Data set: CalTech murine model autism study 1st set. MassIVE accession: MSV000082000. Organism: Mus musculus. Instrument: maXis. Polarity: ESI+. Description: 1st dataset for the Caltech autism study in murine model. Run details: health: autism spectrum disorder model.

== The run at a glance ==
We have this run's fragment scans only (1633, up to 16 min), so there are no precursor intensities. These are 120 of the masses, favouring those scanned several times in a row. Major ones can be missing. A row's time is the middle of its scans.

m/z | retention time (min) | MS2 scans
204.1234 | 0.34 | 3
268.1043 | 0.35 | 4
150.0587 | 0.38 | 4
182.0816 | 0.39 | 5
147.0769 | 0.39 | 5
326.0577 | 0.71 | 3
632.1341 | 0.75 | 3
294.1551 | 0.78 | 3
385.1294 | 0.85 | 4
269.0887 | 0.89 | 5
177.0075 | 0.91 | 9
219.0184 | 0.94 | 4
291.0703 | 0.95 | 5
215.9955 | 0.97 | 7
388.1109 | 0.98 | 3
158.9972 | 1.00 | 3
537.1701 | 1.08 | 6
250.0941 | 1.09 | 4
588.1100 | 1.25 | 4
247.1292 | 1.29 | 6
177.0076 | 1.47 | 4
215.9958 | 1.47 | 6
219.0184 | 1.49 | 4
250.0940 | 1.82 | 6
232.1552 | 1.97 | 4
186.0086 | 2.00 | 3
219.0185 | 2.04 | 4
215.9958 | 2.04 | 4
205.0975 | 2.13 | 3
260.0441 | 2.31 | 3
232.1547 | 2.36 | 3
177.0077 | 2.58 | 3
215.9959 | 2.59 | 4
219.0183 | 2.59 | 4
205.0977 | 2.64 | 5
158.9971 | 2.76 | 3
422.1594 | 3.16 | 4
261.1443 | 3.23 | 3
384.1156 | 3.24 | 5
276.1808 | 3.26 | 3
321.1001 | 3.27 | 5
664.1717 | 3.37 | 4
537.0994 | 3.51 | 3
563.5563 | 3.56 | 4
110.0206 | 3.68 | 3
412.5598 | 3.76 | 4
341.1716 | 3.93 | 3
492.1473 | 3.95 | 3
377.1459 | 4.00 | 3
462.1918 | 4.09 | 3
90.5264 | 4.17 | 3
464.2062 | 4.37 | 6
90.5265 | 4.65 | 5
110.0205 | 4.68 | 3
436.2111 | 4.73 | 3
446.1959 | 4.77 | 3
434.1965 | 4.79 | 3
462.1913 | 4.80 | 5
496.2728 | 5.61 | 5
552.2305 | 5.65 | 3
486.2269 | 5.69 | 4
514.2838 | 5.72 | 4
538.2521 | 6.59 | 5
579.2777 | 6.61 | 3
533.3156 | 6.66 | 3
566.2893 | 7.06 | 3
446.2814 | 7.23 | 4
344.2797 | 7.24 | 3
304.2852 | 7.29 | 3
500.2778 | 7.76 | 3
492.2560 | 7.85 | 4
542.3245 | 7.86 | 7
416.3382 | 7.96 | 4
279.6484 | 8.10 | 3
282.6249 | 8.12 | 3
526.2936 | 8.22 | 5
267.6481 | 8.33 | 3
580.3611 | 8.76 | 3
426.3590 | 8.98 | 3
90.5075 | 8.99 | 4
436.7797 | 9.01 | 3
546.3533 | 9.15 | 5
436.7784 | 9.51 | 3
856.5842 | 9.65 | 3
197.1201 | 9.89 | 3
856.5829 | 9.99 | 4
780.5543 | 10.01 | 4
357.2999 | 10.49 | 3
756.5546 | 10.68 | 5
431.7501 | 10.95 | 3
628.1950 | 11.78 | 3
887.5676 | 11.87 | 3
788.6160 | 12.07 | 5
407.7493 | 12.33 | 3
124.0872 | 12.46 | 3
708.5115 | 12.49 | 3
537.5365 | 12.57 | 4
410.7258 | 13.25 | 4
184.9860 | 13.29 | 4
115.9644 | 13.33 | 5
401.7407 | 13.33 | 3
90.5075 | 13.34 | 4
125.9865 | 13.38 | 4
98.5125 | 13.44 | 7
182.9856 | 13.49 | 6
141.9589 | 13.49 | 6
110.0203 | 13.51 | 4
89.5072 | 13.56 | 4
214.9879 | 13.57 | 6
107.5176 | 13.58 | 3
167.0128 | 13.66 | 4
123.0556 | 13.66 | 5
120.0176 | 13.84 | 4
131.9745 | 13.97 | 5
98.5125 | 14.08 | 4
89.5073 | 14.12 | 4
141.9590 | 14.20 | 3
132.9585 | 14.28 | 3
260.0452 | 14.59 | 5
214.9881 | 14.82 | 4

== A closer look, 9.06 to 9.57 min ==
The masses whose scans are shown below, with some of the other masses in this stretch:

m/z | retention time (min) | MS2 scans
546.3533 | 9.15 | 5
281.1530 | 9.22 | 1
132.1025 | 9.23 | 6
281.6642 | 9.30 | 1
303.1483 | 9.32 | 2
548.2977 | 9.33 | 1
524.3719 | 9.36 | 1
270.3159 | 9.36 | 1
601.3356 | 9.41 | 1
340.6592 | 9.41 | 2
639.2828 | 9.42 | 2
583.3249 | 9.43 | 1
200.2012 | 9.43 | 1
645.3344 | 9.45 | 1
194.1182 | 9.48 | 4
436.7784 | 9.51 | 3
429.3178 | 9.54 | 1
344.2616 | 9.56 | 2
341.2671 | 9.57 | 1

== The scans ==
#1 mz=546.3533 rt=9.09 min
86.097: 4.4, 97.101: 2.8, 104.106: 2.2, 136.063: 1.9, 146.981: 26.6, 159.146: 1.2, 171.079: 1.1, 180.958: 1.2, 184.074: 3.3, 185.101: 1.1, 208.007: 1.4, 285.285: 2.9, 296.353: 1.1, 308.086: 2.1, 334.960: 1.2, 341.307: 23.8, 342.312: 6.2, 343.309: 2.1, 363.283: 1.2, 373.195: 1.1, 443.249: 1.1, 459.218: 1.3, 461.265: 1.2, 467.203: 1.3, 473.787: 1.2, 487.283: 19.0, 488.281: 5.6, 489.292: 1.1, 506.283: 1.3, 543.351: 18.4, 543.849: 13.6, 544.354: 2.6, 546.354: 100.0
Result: Assigned product ions: 146.981 C2H5NaO4P+, 97.101 C7H13+, 86.097 C5H12N+. Tentatively the lipid LPC 18:0 (C26H54NO7P, [M+Na]+).

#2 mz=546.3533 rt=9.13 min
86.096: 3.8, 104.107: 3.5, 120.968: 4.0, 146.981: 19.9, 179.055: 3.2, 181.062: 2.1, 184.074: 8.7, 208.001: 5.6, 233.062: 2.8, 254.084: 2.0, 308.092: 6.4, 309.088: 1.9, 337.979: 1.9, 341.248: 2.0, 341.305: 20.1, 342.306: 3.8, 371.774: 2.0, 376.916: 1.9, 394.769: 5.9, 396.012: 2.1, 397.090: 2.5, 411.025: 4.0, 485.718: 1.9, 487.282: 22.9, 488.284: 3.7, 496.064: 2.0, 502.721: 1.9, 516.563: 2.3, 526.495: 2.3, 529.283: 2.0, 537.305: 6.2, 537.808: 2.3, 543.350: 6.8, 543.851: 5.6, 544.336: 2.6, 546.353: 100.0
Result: Assigned product ions: 341.305 C21H41O3+, 146.981 C2H5NaO4P+, 120.968 C2H2O4P+, 86.096 C5H12N+. Best ion formula, uncertain: C26H54NNaO7P+.

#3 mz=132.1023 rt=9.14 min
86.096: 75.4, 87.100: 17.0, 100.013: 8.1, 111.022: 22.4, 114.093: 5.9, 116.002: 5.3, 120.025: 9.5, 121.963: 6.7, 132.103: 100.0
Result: C6H14NO2+; most likely C6H13NO2 as [M+H]+. No structure assigned. A better scan would help confirm this. (p = 0.89).
Chance of each structure for C6H13NO2 [M+H]+:
  Leucine, CC(C)CC(N)C(=O)O 15%
  Isoleucine, CCC(C)C(N)C(=O)O 3%
  none of these 82%

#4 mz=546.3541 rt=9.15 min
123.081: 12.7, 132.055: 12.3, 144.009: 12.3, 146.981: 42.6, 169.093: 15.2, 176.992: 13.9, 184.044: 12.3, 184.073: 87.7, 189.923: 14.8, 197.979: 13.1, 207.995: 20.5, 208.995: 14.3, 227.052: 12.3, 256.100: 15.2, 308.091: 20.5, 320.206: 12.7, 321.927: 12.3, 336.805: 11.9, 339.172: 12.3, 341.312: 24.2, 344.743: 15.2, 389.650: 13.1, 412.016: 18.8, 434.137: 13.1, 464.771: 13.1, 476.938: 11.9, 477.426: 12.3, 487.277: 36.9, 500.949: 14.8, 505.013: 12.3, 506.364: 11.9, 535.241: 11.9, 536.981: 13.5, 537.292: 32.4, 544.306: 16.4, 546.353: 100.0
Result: Assigned ions: 487.277 C25H44O7P+, 197.979 C3H5NO7P+, 184.073 C5H15NO4P+. Best ion formula, uncertain: C28H53NO7P+.

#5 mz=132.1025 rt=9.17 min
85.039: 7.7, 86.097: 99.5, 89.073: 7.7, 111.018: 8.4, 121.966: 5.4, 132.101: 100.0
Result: Composition C6H14NO2+; not identified further. A better scan would help confirm this.

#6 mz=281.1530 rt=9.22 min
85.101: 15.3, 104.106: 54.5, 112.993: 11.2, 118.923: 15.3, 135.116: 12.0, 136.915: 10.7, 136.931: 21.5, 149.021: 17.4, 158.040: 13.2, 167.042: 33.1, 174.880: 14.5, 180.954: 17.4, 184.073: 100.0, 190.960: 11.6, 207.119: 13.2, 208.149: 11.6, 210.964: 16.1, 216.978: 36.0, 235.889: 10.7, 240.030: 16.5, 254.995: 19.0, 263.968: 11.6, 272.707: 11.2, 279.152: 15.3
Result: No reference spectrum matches. Formula: undetermined. Small ions: 135.116 C10H15+, 104.106 C5H14NO+, 85.101 C6H13+. Commonly read as 104.106 (choline), though other structures fit.

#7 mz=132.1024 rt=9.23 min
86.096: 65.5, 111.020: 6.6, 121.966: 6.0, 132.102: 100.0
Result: [M+H]+ of C6H13NO2; a weak lead is Leucine, CC(C)CC(N)C(=O)O or something close to it. (p = 0.64) Likely class: Carboxylic acids and derivatives.

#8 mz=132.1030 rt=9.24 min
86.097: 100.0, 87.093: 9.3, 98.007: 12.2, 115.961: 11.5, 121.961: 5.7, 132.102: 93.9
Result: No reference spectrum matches. Formula: undetermined. Neutral losses: CH2O2 to 86.097. Small ions: 86.097 C5H12N+. Commonly read as 86.097 (leucine or isoleucine immonium), though other structures fit.

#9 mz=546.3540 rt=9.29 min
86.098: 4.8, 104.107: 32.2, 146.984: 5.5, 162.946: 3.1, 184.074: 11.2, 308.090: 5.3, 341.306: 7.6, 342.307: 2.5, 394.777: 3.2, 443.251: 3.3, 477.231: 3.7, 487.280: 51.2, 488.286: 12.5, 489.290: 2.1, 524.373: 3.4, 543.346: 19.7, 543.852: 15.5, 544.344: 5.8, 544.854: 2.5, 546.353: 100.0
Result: Fragments: 487.280 C23H45NaO7P+, 341.306 C21H41O3+, 146.984 C4H4O4P+, 104.107 C5H14NO+. Likely the lipid LPC 18:0 (C26H54NO7P, [M+Na]+). (p = 0.85)

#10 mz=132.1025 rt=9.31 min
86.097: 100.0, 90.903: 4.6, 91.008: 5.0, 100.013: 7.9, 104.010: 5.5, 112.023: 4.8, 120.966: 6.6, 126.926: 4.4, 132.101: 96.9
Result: C6H14NO2+; most likely C6H13NO2 as [M+H]+. No structure assigned. (p = 0.85).
Chance of each structure for C6H13NO2 [M+H]+:
  Isoleucine, CCC(C)C(N)C(=O)O 15%
  Leucine, CC(C)CC(N)C(=O)O 4%
  none of these 81%

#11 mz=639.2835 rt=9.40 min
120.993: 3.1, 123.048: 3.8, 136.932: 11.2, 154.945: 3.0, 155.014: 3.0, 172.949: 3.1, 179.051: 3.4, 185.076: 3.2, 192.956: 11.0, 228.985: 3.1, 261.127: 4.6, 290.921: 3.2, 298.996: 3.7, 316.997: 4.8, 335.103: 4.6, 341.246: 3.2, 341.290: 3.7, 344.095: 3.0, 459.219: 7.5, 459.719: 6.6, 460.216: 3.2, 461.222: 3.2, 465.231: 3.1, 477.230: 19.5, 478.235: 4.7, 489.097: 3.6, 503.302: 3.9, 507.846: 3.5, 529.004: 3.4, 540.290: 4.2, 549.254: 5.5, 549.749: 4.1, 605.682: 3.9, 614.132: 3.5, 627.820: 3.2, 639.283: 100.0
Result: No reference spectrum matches. Formula: undetermined. Neutral losses: C6H10O5 to 477.230, C6H12O6 to 459.219.

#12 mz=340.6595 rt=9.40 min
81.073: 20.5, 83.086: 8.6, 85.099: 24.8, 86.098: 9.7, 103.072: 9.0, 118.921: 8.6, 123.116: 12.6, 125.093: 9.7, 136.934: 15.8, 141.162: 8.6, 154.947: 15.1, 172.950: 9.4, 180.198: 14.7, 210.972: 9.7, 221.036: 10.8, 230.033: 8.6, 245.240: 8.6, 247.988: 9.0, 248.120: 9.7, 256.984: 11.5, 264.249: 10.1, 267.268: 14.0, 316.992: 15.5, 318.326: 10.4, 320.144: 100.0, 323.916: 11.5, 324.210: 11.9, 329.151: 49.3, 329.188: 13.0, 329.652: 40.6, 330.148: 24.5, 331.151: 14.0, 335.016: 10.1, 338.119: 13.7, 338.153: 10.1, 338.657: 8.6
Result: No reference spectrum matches. Formula: undetermined. Small ions: 83.086 C6H11+.

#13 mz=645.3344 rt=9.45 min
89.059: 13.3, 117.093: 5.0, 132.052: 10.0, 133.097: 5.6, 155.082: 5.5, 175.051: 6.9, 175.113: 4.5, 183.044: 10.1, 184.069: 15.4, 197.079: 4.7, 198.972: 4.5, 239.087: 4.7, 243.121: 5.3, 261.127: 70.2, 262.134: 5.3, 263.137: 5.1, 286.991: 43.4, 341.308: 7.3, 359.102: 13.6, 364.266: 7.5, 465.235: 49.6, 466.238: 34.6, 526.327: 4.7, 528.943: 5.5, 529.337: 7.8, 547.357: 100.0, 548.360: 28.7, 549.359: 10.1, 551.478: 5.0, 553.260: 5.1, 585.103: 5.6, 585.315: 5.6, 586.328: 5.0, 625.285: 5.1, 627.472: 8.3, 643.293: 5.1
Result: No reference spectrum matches. Formula: undetermined. Neutral losses: H3PO4 to 547.357. Small ions: 89.059 C4H9O2+.

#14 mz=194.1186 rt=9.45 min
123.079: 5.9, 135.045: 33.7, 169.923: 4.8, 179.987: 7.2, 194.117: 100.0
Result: Best ion formula, uncertain: C11H16NO2+. A better scan would help confirm this.

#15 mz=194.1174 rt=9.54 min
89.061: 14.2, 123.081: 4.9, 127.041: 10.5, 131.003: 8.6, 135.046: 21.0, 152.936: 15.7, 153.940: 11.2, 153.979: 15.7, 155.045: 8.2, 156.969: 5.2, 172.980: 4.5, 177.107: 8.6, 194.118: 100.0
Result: Best ion formula, uncertain: C11H16NO2+. A better scan would help confirm this.

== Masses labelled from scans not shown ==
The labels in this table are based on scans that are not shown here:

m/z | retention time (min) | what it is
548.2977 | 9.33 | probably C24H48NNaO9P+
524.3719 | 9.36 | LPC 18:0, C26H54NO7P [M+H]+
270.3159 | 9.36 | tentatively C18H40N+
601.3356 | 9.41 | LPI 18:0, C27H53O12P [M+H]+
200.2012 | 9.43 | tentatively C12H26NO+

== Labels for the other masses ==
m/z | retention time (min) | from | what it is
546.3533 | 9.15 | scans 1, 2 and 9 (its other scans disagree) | likely LPC 18:0, C26H54NO7P [M+Na]+
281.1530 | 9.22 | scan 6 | unknown
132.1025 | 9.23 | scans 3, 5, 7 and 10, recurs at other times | tentatively Leucine or an isomer, C6H13NO2 [M+H]+ (perhaps background, or a peak's tail)
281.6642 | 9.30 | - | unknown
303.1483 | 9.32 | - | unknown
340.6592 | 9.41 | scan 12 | unknown
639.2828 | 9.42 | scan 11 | unknown
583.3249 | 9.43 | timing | probably [M+H-H2O]+ of the molecule that gives 601.3356 (LPI 18:0)
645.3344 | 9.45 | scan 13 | unknown
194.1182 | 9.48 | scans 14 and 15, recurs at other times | tentatively C11H16NO2+ (perhaps background, or a peak's tail)
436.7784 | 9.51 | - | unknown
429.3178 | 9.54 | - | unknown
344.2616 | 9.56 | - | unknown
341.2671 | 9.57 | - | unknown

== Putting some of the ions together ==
- At 9.41 min, 2 masses probably come from one molecule, LPI 18:0 (C27H53O12P): 601.3356 [M+H]+ and 583.3249 [M+H-H2O]+.